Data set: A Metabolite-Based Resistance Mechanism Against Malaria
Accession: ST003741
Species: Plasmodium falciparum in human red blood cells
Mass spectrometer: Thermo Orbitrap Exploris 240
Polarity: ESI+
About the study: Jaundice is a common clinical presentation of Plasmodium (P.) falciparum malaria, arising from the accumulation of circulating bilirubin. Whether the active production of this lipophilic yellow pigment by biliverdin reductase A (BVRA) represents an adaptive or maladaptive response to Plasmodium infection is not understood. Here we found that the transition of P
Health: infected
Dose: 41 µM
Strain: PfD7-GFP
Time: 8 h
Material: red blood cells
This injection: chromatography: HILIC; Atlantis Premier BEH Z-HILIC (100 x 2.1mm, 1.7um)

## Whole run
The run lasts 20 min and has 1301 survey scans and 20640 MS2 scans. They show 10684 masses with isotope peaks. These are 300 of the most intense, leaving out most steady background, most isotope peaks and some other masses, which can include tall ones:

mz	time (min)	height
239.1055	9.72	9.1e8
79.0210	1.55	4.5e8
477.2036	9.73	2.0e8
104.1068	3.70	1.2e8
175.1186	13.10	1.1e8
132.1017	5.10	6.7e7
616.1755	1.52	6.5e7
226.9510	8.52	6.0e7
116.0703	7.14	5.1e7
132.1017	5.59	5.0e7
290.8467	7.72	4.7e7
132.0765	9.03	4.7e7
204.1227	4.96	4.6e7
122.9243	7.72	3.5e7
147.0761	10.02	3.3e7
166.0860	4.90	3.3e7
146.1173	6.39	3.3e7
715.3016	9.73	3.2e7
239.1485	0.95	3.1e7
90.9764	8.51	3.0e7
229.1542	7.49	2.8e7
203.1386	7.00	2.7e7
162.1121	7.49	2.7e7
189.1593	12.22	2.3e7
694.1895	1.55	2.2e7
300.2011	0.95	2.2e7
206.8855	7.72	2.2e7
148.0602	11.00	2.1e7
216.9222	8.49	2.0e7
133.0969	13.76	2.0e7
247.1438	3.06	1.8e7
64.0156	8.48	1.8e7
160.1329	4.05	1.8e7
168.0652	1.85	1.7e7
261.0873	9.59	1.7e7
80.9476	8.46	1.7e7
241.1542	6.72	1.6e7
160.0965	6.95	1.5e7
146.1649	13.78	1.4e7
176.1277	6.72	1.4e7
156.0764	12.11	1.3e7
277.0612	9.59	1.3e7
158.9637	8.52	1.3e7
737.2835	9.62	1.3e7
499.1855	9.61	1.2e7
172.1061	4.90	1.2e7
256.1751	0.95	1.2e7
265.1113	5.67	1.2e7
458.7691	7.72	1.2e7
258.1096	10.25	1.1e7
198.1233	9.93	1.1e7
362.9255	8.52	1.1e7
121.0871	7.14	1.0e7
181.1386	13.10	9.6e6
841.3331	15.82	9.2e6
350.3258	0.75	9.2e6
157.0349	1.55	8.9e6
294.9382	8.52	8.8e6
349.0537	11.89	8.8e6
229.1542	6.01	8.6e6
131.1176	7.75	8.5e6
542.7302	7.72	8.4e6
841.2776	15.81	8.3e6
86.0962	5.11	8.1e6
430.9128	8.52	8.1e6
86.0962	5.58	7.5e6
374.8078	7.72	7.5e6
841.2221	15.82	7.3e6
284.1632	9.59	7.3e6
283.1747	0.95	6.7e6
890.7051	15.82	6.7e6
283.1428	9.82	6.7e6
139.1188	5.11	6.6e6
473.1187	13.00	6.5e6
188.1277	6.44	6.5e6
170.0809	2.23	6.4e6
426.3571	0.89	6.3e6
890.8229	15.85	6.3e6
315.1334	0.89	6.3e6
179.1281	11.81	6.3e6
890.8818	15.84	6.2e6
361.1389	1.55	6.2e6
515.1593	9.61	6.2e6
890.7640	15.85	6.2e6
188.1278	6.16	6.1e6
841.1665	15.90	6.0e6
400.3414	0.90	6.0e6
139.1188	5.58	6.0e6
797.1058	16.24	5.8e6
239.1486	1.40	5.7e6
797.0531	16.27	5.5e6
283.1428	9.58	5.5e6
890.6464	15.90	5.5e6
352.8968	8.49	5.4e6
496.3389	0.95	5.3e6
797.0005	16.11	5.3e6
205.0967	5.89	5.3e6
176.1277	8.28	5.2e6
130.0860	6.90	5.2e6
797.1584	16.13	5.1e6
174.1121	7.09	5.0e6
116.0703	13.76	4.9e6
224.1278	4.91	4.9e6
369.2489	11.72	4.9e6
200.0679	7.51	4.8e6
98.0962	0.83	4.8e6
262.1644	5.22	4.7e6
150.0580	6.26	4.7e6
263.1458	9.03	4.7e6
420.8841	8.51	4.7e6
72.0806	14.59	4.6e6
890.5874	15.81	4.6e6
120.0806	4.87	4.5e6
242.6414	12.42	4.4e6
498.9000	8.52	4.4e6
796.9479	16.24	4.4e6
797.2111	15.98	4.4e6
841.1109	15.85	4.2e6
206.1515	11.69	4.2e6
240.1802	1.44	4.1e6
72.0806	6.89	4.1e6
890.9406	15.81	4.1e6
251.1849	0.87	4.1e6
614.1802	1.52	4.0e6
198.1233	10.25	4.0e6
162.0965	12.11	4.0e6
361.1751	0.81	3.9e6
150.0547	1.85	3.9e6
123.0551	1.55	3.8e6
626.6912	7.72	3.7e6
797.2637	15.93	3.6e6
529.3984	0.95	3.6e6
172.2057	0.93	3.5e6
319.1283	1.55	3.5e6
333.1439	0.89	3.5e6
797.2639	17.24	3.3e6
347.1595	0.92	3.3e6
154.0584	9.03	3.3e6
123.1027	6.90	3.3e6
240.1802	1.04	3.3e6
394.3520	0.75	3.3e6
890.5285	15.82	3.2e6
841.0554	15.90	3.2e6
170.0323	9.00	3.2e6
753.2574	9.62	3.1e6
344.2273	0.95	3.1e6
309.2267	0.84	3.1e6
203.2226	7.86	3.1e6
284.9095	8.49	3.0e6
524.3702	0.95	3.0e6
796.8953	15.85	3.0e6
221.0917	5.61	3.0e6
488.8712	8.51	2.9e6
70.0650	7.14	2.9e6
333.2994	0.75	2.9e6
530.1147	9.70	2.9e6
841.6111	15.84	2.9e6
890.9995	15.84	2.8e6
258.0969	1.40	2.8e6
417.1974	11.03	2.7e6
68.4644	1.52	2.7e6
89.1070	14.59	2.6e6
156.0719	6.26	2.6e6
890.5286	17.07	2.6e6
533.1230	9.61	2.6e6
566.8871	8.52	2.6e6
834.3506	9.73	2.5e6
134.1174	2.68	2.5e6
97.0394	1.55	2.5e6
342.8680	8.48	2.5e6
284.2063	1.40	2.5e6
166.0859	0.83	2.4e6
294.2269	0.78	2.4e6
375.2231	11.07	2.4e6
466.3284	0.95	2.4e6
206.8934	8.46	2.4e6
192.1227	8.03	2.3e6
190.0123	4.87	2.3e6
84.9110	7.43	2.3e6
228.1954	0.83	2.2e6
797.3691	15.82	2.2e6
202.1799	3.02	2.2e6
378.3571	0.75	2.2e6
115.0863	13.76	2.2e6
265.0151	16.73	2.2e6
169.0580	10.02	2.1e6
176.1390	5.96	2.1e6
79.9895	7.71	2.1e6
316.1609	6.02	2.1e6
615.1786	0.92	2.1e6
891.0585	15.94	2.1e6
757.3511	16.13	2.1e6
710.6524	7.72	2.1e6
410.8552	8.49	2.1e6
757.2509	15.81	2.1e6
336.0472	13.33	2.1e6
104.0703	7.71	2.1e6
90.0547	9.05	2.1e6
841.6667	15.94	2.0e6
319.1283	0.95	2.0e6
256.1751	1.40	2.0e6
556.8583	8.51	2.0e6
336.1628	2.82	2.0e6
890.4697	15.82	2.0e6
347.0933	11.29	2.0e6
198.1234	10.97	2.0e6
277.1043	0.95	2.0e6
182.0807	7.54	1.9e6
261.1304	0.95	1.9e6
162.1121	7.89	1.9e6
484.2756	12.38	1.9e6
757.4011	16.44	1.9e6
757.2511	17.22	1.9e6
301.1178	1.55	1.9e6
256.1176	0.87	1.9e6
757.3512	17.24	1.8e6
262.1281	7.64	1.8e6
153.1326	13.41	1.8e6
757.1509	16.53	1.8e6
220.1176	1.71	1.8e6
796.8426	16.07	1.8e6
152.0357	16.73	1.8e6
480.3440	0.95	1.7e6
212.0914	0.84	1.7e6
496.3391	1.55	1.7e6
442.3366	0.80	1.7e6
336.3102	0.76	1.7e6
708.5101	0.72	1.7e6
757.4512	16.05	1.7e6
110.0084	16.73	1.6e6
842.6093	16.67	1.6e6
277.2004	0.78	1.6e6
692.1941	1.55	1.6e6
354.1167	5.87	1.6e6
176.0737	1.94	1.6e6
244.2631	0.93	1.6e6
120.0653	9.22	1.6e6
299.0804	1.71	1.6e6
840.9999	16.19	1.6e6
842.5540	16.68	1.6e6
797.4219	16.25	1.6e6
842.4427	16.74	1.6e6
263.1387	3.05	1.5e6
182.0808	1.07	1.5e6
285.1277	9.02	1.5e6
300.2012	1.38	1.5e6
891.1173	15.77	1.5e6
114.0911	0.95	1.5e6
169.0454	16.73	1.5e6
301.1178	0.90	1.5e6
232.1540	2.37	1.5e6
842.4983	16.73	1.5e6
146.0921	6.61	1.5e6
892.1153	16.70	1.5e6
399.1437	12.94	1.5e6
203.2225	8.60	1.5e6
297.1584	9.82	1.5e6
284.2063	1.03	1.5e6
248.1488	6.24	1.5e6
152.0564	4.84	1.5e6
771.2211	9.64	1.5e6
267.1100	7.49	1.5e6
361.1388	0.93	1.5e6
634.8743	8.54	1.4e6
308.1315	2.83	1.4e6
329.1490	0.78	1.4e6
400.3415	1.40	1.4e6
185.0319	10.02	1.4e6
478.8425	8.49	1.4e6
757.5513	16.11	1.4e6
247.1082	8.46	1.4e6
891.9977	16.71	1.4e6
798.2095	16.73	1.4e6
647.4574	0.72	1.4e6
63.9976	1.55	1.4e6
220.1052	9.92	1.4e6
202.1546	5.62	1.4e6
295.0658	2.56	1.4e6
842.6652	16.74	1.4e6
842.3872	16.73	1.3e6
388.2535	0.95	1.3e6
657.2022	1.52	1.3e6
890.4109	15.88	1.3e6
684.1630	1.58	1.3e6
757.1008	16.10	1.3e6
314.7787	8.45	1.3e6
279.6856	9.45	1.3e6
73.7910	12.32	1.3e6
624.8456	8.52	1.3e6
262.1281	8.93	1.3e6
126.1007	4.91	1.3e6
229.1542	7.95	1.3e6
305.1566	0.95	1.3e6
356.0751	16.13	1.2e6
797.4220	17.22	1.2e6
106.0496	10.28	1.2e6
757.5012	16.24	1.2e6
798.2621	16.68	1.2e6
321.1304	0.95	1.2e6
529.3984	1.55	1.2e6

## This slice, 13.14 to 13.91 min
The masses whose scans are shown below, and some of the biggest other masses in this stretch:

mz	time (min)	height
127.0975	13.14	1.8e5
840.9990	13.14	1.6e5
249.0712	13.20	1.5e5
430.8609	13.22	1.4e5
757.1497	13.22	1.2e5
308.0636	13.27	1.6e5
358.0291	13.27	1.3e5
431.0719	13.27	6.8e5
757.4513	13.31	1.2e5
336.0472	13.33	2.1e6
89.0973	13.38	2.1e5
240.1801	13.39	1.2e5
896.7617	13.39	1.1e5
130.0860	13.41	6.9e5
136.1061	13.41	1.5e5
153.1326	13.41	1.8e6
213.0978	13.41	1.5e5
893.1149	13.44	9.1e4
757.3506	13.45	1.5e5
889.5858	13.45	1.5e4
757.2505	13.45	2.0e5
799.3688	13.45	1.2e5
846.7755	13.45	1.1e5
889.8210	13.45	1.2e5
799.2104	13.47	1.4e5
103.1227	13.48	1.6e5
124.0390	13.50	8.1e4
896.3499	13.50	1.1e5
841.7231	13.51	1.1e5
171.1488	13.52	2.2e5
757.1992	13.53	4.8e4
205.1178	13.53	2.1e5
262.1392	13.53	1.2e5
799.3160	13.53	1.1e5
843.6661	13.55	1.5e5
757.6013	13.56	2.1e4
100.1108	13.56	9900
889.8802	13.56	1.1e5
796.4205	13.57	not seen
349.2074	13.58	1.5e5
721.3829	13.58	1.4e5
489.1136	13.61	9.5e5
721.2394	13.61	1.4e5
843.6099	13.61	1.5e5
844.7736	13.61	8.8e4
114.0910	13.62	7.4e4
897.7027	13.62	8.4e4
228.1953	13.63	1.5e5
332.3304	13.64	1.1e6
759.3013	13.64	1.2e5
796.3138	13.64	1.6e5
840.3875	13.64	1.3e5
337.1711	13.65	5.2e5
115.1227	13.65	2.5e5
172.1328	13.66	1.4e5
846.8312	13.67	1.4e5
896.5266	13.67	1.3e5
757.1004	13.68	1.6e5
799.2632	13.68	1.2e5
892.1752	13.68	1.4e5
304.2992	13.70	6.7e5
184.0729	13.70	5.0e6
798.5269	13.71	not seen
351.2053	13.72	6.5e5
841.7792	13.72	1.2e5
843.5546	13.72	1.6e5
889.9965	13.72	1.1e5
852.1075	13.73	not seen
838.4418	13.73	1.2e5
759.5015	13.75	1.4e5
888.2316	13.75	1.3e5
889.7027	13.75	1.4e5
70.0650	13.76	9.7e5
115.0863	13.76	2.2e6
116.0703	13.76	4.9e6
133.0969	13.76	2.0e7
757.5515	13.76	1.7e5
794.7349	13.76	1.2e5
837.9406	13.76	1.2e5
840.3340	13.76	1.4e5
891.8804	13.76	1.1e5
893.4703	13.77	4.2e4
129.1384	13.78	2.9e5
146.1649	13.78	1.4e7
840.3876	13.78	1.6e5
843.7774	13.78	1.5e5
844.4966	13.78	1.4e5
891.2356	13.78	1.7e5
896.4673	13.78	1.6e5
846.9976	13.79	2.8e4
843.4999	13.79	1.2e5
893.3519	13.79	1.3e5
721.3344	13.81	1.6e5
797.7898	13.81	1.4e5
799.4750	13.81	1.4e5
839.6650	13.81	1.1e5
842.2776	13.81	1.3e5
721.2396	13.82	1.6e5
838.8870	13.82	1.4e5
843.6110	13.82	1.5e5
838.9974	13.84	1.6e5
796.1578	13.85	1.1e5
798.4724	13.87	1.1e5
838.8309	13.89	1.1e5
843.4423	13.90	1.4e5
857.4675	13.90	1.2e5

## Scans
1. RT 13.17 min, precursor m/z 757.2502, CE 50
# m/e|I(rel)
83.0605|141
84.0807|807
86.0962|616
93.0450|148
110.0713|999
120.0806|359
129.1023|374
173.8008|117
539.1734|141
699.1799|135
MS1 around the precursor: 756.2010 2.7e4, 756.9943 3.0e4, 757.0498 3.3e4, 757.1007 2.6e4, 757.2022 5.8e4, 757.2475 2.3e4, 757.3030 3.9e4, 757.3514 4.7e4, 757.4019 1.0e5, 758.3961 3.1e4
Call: Fragments with one fitting formula: 129.1023 C6H13N2O+, 120.0806 C8H10N+, 110.0713 C5H8N3+, 93.0450 C5H5N2+, 86.0962 C5H12N+, 84.0807 C5H10N+, 83.0605 C4H7N2+. Often a marker: 120.0806 (phenylalanine immonium), 110.0713 (histidine immonium), 86.0962 (leucine or isoleucine immonium); isomers are possible. No formula scored well. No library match. The spectrum may be mixed.

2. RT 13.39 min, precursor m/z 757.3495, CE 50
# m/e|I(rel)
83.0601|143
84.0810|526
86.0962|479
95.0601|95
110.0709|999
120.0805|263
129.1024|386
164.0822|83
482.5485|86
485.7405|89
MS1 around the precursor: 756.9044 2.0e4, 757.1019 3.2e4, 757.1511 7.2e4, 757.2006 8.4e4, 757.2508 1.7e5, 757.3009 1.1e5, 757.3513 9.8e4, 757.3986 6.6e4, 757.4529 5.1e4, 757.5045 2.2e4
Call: Fragments with one fitting formula: 129.1024 C6H13N2O+, 120.0805 C8H10N+, 110.0709 C5H8N3+, 95.0601 C5H7N2+, 86.0962 C5H12N+, 84.0810 C5H10N+, 83.0601 C4H7N2+. Often a marker: 120.0805 (phenylalanine immonium), 110.0709 (histidine immonium), 86.0962 (leucine or isoleucine immonium); isomers are possible. No formula scored well. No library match. The spectrum may be mixed.

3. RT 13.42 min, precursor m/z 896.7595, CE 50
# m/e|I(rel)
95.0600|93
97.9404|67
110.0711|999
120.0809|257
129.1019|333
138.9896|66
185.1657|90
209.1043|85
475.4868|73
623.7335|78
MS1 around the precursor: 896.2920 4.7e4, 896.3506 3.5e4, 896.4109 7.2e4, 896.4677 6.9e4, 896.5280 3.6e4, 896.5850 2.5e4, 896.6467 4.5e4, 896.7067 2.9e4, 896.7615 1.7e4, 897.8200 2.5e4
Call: Fragments with one fitting formula: 129.1019 C6H13N2O+, 120.0809 C8H10N+, 110.0711 C5H8N3+, 95.0600 C5H7N2+. Often a marker: 120.0809 (phenylalanine immonium), 110.0711 (histidine immonium); isomers are possible. No formula scored well. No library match. The spectrum may be mixed.

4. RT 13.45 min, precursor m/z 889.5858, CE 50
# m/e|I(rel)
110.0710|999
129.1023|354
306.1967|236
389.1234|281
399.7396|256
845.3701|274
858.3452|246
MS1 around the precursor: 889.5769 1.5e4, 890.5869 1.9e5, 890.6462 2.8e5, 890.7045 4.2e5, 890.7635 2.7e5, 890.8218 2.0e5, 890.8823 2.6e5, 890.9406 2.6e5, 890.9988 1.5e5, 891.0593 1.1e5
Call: Fragments with one fitting formula: 129.1023 C6H13N2O+, 110.0710 C5H8N3+. Often a marker: 110.0710 (histidine immonium); isomers are possible. No formula scored well. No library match. The spectrum may be mixed.

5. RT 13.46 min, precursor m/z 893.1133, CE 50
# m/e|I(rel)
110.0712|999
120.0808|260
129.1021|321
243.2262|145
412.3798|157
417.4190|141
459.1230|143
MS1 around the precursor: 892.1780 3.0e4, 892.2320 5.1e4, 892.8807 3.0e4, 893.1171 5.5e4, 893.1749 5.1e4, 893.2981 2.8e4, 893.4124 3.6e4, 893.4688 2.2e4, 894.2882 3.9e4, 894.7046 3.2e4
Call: Fragments with one fitting formula: 129.1021 C6H13N2O+, 120.0808 C8H10N+, 110.0712 C5H8N3+. Often a marker: 120.0808 (phenylalanine immonium), 110.0712 (histidine immonium); isomers are possible. No formula scored well. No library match. The spectrum may be mixed.

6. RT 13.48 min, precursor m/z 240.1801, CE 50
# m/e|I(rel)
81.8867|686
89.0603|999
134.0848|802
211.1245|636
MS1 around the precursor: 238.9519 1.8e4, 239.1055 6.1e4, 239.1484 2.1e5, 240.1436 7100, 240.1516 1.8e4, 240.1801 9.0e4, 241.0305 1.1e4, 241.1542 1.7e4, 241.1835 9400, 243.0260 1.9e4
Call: Tentative composition C10H26NO5+. Much of the strong signal is not assigned to this ion.

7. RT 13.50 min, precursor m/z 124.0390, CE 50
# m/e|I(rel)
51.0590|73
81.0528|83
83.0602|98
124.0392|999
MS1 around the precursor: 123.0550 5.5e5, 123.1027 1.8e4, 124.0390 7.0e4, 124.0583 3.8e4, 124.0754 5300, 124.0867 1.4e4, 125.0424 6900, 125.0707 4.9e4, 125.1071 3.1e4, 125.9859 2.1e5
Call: Tentative composition C6H6NO2+.

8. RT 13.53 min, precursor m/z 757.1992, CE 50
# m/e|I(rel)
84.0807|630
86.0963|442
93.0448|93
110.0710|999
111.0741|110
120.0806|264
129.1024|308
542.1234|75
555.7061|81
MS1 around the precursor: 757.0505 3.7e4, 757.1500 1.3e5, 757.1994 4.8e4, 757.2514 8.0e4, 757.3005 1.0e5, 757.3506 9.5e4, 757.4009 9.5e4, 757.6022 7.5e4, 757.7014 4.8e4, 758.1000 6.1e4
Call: Fragments with one fitting formula: 129.1024 C6H13N2O+, 120.0806 C8H10N+, 110.0710 C5H8N3+, 93.0448 C5H5N2+, 86.0963 C5H12N+, 84.0807 C5H10N+. Often a marker: 120.0806 (phenylalanine immonium), 110.0710 (histidine immonium), 86.0963 (leucine or isoleucine immonium); isomers are possible. No formula scored well. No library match. The spectrum may be mixed.

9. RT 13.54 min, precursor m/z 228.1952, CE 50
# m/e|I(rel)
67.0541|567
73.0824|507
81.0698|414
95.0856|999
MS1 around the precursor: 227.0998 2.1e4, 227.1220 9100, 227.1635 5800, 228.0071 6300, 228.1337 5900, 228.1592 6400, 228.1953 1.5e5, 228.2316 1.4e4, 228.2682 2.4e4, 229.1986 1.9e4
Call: The ion is C13H26NO2+. (p = 1.00).
Peaks: 67.0541 = C5H7+ | 81.0698 = C6H9+ | 95.0856 = C7H11+

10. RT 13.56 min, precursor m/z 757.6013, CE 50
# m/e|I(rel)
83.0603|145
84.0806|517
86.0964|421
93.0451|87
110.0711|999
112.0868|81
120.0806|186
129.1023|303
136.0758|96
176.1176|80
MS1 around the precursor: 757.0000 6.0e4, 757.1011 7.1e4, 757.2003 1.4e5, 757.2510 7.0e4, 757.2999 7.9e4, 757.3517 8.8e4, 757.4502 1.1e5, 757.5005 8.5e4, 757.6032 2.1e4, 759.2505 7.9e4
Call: Fragments with one fitting formula: 136.0758 C8H10NO+, 129.1023 C6H13N2O+, 120.0806 C8H10N+, 112.0868 C5H10N3+, 110.0711 C5H8N3+, 86.0964 C5H12N+, 84.0806 C5H10N+, 83.0603 C4H7N2+. Often a marker: 120.0806 (phenylalanine immonium), 110.0711 (histidine immonium), 86.0964 (leucine or isoleucine immonium); isomers are possible. No formula scored well. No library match. The spectrum may be mixed.

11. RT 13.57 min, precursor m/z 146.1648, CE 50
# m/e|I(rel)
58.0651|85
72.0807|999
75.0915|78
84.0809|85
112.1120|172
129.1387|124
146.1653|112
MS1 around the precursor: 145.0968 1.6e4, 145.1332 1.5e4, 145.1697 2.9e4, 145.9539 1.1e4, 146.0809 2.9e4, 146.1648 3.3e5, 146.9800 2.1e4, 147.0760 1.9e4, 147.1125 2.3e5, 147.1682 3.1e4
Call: [M+H]+ of spermidine (C7H19N3); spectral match. NCCCCNCCCN. (Organonitrogen compounds).
Peaks: 58.0651 = C3H8N+ (loss of C4H12N2) | 72.0807 = C4H10N+ (*CCCCN) | 75.0915 = C3H11N2+ (loss of C4H9N) | 129.1387 = C7H17N2+ (loss of NH3) | 146.1653 = C7H20N3+ (precursor)

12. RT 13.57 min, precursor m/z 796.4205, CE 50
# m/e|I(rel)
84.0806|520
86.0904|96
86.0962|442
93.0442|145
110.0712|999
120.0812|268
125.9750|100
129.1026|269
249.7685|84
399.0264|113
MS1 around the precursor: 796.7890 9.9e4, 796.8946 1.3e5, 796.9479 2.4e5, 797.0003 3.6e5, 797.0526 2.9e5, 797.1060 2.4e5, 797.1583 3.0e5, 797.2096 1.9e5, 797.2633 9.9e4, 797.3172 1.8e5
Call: Fragments with one fitting formula: 110.0712 C5H8N3+, 93.0442 C5H5N2+, 86.0962 C5H12N+, 84.0806 C5H10N+. Often a marker: 110.0712 (histidine immonium), 86.0962 (leucine or isoleucine immonium), 84.0806 (lysine or pipecolate immonium); isomers are possible. No formula scored well. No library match.

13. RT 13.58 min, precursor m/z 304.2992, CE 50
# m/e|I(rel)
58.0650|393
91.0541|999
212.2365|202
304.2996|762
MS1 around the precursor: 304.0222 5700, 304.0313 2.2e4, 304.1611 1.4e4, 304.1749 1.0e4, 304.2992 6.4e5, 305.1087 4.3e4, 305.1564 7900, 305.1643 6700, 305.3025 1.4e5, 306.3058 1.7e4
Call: The ion is C21H38N+. (p = 1.00). Likely class: Benzene and substituted derivatives.
Peaks: 58.0650 = C3H8N+ | 91.0541 = C7H7+ | 212.2365 = C14H30N+ (loss of C7H8) | 304.2996 = C21H38N+ (precursor)

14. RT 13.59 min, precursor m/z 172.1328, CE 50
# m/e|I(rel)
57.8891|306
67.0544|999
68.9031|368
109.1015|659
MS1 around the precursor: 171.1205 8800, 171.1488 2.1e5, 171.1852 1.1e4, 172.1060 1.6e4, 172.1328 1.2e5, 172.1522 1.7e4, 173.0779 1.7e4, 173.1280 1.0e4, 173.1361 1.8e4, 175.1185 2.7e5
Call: The ion is C9H18NO2+. (p = 0.99).
Peaks: 67.0544 = C5H7+ | 109.1015 = C8H13+ (loss of CH5NO2)

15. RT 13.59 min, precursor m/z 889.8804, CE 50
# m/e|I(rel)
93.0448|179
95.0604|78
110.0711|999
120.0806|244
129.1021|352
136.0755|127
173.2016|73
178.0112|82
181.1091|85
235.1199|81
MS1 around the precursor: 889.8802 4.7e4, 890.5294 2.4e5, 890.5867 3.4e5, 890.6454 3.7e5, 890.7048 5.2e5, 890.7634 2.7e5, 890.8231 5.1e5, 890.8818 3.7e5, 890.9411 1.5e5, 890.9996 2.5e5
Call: Fragments with one fitting formula: 136.0755 C8H10NO+, 129.1021 C6H13N2O+, 120.0806 C8H10N+, 110.0711 C5H8N3+, 95.0604 C5H7N2+, 93.0448 C5H5N2+. Often a marker: 120.0806 (phenylalanine immonium), 110.0711 (histidine immonium); isomers are possible. No formula scored well. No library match. The spectrum may be mixed.

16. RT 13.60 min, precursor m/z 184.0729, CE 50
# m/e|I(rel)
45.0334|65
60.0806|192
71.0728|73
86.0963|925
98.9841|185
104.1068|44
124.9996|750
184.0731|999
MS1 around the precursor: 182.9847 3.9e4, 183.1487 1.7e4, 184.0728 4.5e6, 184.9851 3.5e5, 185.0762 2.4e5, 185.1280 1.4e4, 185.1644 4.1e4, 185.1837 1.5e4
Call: The ion is C5H15NO4P+. May be an in-source fragment. (p = 1.00).
Peaks: 45.0334 = C2H5O+ | 60.0806 = C3H10N+ | 86.0963 = C5H12N+ (loss of H3PO4) | 98.9841 = H4O4P+ (loss of C5H11N) | 104.1068 = C5H14NO+ (loss of HPO3) | 124.9996 = C2H6O4P+ (loss of C3H9N) | 184.0731 = C5H15NO4P+ (precursor)

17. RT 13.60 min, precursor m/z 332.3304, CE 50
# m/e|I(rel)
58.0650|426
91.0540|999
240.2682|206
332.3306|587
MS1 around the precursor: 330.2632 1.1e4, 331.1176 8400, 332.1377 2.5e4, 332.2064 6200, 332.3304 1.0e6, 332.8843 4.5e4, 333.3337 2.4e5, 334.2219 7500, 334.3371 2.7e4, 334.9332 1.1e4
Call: Benzyl-dimethyl-tetradecylammonium, CCCCCCCCCCCCCC[N+](C)(C)Cc1ccccc1 or a close isomer (C23H42N, [M]+). (p = 0.96). Likely class: Benzene and substituted derivatives.
Peaks: 58.0650 = C3H8N+ | 91.0540 = C7H7+ | 240.2682 = C16H34N+ (loss of C7H8) | 332.3306 = C23H42N+ (precursor)

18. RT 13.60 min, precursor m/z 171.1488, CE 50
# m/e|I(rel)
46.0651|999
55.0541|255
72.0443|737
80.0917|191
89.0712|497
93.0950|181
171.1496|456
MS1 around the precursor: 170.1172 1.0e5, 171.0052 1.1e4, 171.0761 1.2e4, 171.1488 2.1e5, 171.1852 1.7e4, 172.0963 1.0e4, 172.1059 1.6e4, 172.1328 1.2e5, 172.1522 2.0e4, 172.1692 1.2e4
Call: C9H18N2O, seen as [M+H]+; assigned to 3-Cyclohexyl-1,1-dimethylurea, CN(C)C(=O)NC1CCCCC1. (p = 0.90). Likely class: Organic carbonic acids and derivatives.
Candidates for C9H18N2O [M+H]+, with the chance of each: 90% 3-Cyclohexyl-1,1-dimethylurea, CN(C)C(=O)NC1CCCCC1 | 10% other
Peaks: 46.0651 = C2H8N+ | 55.0541 = C4H7+ | 72.0443 = C3H6NO+ (loss of C6H13N) | 89.0712 = C3H9N2O+ (loss of C6H10) | 171.1496 = C9H19N2O+ (precursor)

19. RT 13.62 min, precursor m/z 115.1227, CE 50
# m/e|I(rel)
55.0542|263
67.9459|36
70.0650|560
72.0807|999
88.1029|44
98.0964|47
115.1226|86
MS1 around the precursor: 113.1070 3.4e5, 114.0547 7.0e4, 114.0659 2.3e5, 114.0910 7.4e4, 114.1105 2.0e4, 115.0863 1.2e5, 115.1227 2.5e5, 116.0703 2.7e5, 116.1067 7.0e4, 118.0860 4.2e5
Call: Likely formula C6H14N2 ([M+H]+, ion C6H15N2+). (p = 0.93). Likely class: Organonitrogen compounds.
Peaks: 55.0542 = C4H7+ (loss of C2H8N2) | 70.0650 = C4H8N+ (loss of C2H7N) | 72.0807 = C4H10N+ (loss of C2H5N) | 98.0964 = C6H12N+ (loss of NH3) | 115.1226 = C6H15N2+ (precursor)

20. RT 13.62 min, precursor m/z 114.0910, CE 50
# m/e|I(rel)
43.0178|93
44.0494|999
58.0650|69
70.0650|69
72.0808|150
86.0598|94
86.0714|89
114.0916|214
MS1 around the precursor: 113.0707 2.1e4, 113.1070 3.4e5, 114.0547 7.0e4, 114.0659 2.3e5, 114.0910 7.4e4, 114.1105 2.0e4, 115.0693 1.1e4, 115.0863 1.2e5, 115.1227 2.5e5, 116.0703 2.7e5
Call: The ion is C6H12NO+. (p = 0.97).
Peaks: 43.0178 = C2H3O+ (loss of C4H9N) | 44.0494 = C2H6N+ (loss of C4H6O) | 58.0650 = C3H8N+ (loss of C3H4O) | 70.0650 = C4H8N+ (loss of C2H4O) | 72.0808 = C4H10N+ (loss of C2H2O) | 86.0598 = C4H8NO+ (loss of C2H4) | 114.0916 = C6H12NO+ (precursor)

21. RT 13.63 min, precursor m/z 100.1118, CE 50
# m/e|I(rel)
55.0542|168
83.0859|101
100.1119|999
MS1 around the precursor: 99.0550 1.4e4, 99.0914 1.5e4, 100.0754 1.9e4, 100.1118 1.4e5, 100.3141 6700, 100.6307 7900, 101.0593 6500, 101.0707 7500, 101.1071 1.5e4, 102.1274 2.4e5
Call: The ion is C6H14N+. (p = 1.00).
Peaks: 55.0542 = C4H7+ (loss of C2H7N) | 83.0859 = C6H11+ (loss of NH3) | 100.1119 = C6H14N+ (precursor)

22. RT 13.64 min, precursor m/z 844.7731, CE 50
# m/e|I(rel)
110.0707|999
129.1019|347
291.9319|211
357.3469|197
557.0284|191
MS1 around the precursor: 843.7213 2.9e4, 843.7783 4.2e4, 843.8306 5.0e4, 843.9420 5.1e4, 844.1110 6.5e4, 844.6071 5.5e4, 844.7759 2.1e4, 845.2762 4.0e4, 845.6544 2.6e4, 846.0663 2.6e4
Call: Fragments with one fitting formula: 129.1019 C6H13N2O+, 110.0707 C5H8N3+. Often a marker: 110.0707 (histidine immonium); isomers are possible. No formula scored well. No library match. The spectrum may be mixed.

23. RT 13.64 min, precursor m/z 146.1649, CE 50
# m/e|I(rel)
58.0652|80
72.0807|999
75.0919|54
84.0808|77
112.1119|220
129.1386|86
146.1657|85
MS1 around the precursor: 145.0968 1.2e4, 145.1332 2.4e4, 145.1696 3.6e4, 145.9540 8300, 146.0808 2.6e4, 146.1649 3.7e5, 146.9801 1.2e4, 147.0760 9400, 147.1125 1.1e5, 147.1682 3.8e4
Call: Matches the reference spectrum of spermidine. Formula C7H19N3, ion [M+H]+, structure NCCCCNCCCN. Compound class: Organic nitrogen compounds / Organonitrogen compounds.
Peaks: 58.0652 = C3H8N+ (loss of C4H12N2) | 72.0807 = C4H10N+ (*CCCCN) | 75.0919 = C3H11N2+ (loss of C4H9N) | 129.1386 = C7H17N2+ (loss of NH3) | 146.1657 = C7H20N3+ (precursor)

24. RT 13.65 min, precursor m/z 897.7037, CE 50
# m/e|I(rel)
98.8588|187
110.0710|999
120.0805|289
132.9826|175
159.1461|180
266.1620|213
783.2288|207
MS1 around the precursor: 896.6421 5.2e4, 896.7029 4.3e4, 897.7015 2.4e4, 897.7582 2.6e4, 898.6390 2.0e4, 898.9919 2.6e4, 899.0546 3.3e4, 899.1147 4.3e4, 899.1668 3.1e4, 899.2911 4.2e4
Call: Fragments with one fitting formula: 120.0805 C8H10N+, 110.0710 C5H8N3+. Often a marker: 120.0805 (phenylalanine immonium), 110.0710 (histidine immonium); isomers are possible. No formula scored well. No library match. The spectrum may be mixed.

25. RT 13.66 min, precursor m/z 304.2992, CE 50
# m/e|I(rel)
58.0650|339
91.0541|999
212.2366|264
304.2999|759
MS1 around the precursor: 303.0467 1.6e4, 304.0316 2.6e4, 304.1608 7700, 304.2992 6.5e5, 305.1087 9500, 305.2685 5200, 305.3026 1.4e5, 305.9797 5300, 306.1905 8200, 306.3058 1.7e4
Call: The ion is C21H38N+. (p = 1.00). Likely class: Benzene and substituted derivatives.
Peaks: 58.0650 = C3H8N+ | 91.0541 = C7H7+ | 212.2366 = C14H30N+ (loss of C7H8) | 304.2999 = C21H38N+ (precursor)

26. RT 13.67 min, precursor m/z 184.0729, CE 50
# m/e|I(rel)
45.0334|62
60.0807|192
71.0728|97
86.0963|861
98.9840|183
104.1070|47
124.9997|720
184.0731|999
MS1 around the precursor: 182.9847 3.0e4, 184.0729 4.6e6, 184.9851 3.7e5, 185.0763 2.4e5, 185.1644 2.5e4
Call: The ion is C5H15NO4P+. May be an in-source fragment. (p = 1.00).
Peaks: 45.0334 = C2H5O+ | 60.0807 = C3H10N+ | 86.0963 = C5H12N+ (loss of H3PO4) | 98.9840 = H4O4P+ (loss of C5H11N) | 104.1070 = C5H14NO+ (loss of HPO3) | 124.9997 = C2H6O4P+ (loss of C3H9N) | 184.0731 = C5H15NO4P+ (precursor)

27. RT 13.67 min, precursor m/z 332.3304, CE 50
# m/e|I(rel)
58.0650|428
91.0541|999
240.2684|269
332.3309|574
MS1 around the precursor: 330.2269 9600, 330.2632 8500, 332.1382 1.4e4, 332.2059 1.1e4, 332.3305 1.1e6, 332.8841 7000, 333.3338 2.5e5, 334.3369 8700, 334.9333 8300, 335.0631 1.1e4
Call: Benzyl-dimethyl-tetradecylammonium, CCCCCCCCCCCCCC[N+](C)(C)Cc1ccccc1 or a close isomer (C23H42N, [M]+). (p = 0.97). Likely class: Benzene and substituted derivatives.
Peaks: 58.0650 = C3H8N+ | 91.0541 = C7H7+ | 240.2684 = C16H34N+ (loss of C7H8) | 332.3309 = C23H42N+ (precursor)

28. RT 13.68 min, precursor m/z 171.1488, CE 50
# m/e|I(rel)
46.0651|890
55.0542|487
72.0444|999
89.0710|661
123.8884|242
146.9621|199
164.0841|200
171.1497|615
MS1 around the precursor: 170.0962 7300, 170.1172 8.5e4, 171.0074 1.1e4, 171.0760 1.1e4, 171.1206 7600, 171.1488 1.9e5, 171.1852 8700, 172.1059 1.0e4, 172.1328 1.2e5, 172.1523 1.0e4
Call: Likely 3-Cyclohexyl-1,1-dimethylurea, CN(C)C(=O)NC1CCCCC1 (C9H18N2O, [M+H]+). (p = 0.90). Likely class: Organic carbonic acids and derivatives.
Candidates for C9H18N2O [M+H]+, with the chance of each: 90% 3-Cyclohexyl-1,1-dimethylurea, CN(C)C(=O)NC1CCCCC1 | 10% other
Peaks: 46.0651 = C2H8N+ | 55.0542 = C4H7+ | 72.0444 = C3H6NO+ (loss of C6H13N) | 89.0710 = C3H9N2O+ (loss of C6H10) | 171.1497 = C9H19N2O+ (precursor)

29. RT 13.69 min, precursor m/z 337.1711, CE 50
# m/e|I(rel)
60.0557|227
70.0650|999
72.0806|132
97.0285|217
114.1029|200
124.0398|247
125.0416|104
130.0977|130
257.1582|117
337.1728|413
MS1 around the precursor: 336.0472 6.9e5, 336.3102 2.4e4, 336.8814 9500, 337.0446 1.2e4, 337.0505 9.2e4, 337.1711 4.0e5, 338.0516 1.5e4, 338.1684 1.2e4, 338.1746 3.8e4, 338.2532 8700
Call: Likely formula C12H24N4O7 ([M+H]+, ion C12H25N4O7+). (p = 0.93).
Candidates for C12H24N4O7 [M+H]+, with the chance of each: 4% NC(N)=NCCCC(NCC(=O)C(O)C(O)C(O)CO)C(=O)O | 4% N2-Fructopyranosylarginine, N=C(N)NCCCC(NCC1(O)OCC(O)C(O)C1O)C(=O)O | 4% NC(N)=NCCCC(N)C(=O)OCC1OC(O)C(O)C(O)C1O | 88% other
Peaks: 70.0650 = C4H8N+ | 72.0806 = C4H10N+ | 97.0285 = C5H5O2+ | 114.1029 = C5H12N3+ | 124.0398 = C6H6NO2+ | 130.0977 = C5H12N3O+ | 337.1728 = C12H25N4O7+ (precursor)

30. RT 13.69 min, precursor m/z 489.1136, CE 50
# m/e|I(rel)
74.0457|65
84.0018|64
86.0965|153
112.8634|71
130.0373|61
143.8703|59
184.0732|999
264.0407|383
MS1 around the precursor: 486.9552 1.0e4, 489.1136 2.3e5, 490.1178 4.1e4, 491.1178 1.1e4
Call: The ion is C14H27N4O11P2+. (p = 0.96). Likely class: Pyrimidine nucleotides.
Peaks: 86.0965 = C5H12N+ | 184.0732 = C5H15NO4P+

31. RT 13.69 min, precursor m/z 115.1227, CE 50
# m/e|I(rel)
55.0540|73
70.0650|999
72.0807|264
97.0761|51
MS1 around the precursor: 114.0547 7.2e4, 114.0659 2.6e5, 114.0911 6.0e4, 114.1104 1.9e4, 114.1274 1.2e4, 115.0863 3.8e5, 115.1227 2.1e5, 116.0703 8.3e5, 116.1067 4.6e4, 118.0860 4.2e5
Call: Likely formula C6H14N2 ([M+H]+, ion C6H15N2+). (p = 0.92). Likely class: Organonitrogen compounds.
Peaks: 55.0540 = C4H7+ (loss of C2H8N2) | 70.0650 = C4H8N+ (loss of C2H7N) | 72.0807 = C4H10N+ (loss of C2H5N)

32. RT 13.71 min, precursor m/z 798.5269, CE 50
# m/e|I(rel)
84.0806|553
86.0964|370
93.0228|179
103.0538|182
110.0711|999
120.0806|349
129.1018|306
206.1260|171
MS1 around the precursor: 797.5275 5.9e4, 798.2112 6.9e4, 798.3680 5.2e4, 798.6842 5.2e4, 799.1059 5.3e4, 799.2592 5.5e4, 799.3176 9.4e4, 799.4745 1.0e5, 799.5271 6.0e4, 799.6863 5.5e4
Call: Fragments with one fitting formula: 129.1018 C6H13N2O+, 120.0806 C8H10N+, 110.0711 C5H8N3+, 103.0538 C8H7+, 86.0964 C5H12N+, 84.0806 C5H10N+. Often a marker: 120.0806 (phenylalanine immonium), 110.0711 (histidine immonium), 86.0964 (leucine or isoleucine immonium); isomers are possible. No formula scored well. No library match.

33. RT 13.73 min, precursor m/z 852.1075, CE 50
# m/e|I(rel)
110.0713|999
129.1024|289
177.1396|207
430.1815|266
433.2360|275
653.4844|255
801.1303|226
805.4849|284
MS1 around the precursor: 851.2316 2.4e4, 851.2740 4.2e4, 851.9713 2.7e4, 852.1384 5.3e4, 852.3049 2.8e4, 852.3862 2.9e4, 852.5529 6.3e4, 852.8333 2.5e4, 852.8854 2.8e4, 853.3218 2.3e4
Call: Fragments with one fitting formula: 129.1024 C6H13N2O+, 110.0713 C5H8N3+. Often a marker: 110.0713 (histidine immonium); isomers are possible. No formula scored well. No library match.

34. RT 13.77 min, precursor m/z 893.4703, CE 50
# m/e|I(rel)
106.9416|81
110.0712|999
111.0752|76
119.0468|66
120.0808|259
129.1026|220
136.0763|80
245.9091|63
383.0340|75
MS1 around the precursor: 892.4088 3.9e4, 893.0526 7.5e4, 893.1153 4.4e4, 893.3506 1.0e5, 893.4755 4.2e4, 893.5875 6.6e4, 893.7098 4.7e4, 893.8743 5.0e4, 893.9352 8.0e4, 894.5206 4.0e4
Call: Fragments with one fitting formula: 120.0808 C8H10N+, 110.0712 C5H8N3+. Often a marker: 120.0808 (phenylalanine immonium), 110.0712 (histidine immonium); isomers are possible. No formula scored well. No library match. The spectrum may be mixed.

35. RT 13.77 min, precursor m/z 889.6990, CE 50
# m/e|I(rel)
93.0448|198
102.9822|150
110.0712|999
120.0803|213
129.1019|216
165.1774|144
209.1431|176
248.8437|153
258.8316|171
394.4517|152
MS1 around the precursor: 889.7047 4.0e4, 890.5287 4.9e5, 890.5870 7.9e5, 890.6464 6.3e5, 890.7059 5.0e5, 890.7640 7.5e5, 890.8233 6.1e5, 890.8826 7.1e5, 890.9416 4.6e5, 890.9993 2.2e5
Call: Fragments with one fitting formula: 129.1019 C6H13N2O+, 120.0803 C8H10N+, 110.0712 C5H8N3+, 93.0448 C5H5N2+. Often a marker: 120.0803 (phenylalanine immonium), 110.0712 (histidine immonium); isomers are possible. No formula scored well. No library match. The spectrum may be mixed.

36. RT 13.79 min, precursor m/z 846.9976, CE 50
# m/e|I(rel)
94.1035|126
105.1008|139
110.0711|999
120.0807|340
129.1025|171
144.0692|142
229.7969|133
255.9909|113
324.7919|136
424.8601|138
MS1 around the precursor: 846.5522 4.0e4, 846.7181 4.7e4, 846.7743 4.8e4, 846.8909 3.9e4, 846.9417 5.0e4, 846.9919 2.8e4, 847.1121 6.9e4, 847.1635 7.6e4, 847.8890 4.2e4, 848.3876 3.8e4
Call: Fragments with one fitting formula: 129.1025 C6H13N2O+, 120.0807 C8H10N+, 110.0711 C5H8N3+. Often a marker: 120.0807 (phenylalanine immonium), 110.0711 (histidine immonium); isomers are possible. No formula scored well. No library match. The spectrum may be mixed.

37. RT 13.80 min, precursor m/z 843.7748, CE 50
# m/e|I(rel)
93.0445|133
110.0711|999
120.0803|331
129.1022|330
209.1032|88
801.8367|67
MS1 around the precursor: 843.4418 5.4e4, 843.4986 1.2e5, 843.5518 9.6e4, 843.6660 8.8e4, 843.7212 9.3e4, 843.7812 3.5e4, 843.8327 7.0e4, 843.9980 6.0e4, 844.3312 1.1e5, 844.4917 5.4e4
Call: Fragments with one fitting formula: 129.1022 C6H13N2O+, 120.0803 C8H10N+, 110.0711 C5H8N3+, 93.0445 C5H5N2+. Often a marker: 120.0803 (phenylalanine immonium), 110.0711 (histidine immonium); isomers are possible. No formula scored well. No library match. The spectrum may be mixed.

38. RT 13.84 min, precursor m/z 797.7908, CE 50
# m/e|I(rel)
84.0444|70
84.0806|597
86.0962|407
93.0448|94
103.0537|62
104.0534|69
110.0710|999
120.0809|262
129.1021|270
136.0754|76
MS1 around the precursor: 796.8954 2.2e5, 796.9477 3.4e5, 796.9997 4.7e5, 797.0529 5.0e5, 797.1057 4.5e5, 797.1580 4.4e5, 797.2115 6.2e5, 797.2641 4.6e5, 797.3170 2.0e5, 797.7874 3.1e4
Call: Fragments with one fitting formula: 136.0754 C8H10NO+, 129.1021 C6H13N2O+, 120.0809 C8H10N+, 110.0710 C5H8N3+, 103.0537 C8H7+, 93.0448 C5H5N2+, 86.0962 C5H12N+, 84.0806 C5H10N+, 84.0444 C4H6NO+. Often a marker: 120.0809 (phenylalanine immonium), 110.0710 (histidine immonium), 86.0962 (leucine or isoleucine immonium); isomers are possible. No formula scored well. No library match. The spectrum may be mixed.

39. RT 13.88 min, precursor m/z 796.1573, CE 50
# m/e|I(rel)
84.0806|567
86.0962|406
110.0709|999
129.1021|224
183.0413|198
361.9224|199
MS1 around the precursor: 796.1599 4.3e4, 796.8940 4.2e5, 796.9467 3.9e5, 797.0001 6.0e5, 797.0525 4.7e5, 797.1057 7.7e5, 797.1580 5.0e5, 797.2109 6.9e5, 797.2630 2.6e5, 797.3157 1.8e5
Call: Fragments with one fitting formula: 129.1021 C6H13N2O+, 110.0709 C5H8N3+, 86.0962 C5H12N+, 84.0806 C5H10N+. Often a marker: 110.0709 (histidine immonium), 86.0962 (leucine or isoleucine immonium), 84.0806 (lysine or pipecolate immonium); isomers are possible. No formula scored well. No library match. The spectrum may be mixed.

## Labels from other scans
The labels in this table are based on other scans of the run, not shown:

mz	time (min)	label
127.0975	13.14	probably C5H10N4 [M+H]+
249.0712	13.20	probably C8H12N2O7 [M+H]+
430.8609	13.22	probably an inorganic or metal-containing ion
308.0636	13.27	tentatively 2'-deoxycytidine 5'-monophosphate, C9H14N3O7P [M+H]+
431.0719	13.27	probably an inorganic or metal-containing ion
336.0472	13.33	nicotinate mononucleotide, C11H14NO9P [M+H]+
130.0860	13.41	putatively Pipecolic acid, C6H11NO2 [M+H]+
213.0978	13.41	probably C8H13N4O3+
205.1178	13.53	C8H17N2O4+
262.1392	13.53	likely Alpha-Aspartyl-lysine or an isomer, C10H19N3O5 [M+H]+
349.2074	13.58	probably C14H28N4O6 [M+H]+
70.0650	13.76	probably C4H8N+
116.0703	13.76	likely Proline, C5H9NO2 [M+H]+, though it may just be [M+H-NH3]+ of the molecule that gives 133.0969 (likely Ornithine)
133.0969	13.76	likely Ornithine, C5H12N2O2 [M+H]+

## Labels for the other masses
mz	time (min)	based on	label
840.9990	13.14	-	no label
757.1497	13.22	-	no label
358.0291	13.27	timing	probably [M+Na]+ of the molecule that gives 336.0472 (nicotinate mononucleotide)
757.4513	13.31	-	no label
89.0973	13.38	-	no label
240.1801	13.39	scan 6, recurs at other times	tentatively C10H26NO5+ (the spectrum may be mixed) (perhaps background, or a peak's tail)
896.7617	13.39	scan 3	no label
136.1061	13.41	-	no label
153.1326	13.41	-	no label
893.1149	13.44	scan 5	no label
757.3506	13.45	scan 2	no label
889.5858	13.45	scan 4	no label
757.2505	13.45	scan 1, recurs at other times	no label (perhaps background, or a peak's tail)
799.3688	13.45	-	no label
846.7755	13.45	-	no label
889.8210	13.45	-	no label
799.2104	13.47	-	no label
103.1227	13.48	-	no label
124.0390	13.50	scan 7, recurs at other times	tentatively C6H6NO2+ (perhaps background, or a peak's tail)
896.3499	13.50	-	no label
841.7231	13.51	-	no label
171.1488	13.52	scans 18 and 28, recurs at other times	3-Cyclohexyl-1,1-dimethylurea, C9H18N2O [M+H]+ (perhaps background, or a peak's tail)
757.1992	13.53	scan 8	no label
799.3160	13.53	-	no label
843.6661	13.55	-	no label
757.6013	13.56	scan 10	no label
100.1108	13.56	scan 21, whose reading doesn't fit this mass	no label
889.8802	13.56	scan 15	no label
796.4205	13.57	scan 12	no label
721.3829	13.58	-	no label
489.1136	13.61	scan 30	C14H27N4O11P2+
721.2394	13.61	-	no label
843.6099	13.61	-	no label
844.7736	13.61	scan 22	no label
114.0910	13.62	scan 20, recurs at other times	C6H12NO+ (perhaps background, or a peak's tail)
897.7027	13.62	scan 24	no label
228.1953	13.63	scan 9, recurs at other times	C13H26NO2+ (perhaps background, or a peak's tail)
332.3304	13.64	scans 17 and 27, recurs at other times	Benzyl-dimethyl-tetradecylammonium or an isomer, C23H42N [M]+, usually a lab contaminant (perhaps background, or a peak's tail)
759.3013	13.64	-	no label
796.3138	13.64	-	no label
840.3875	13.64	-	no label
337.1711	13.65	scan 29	probably C12H24N4O7 [M+H]+
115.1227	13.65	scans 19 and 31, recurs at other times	probably C6H14N2 [M+H]+ (perhaps background, or a peak's tail)
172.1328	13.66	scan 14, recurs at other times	C9H18NO2+ (perhaps background, or a peak's tail)
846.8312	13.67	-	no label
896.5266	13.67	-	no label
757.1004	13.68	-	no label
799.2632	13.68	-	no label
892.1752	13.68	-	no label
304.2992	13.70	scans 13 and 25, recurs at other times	C21H38N+ (perhaps background, or a peak's tail)
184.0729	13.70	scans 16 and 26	C5H15NO4P+
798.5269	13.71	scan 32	no label
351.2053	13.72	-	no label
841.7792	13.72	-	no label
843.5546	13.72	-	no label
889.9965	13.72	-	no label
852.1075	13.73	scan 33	no label
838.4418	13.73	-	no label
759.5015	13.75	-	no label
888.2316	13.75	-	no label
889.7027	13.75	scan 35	no label
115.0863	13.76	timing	probably [M+H-H2O]+ of the molecule that gives 133.0969 (likely Ornithine)
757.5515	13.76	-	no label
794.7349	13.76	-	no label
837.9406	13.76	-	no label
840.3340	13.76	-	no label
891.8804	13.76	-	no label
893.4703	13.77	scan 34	no label
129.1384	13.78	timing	probably [M+H-NH3]+ of the molecule that gives 146.1649 (putatively spermidine)
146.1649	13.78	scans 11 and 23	putatively spermidine, C7H19N3 [M+H]+
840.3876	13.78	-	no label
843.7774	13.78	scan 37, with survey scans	probably an isotope peak of 843.4419
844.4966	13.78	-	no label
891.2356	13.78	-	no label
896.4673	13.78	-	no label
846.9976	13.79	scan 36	no label
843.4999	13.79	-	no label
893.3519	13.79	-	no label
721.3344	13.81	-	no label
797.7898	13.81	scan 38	no label
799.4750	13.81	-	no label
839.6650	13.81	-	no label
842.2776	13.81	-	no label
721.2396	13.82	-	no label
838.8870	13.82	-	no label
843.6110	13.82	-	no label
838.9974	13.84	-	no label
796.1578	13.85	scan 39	no label
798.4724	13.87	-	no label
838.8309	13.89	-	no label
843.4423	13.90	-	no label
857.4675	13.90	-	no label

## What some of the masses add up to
- At 13.33 min, 2 masses probably come from one molecule, nicotinate mononucleotide (C11H14NO9P): 336.0472 [M+H]+ and 358.0291 [M+Na]+.
- At 13.76 min, 2 masses probably come from one molecule, likely Ornithine (C5H12N2O2): 133.0969 [M+H]+ and 115.0863 [M+H-H2O]+.
- At 13.78 min, 2 masses probably come from one molecule, putatively spermidine (C7H19N3): 146.1649 [M+H]+ and 129.1384 [M+H-NH3]+.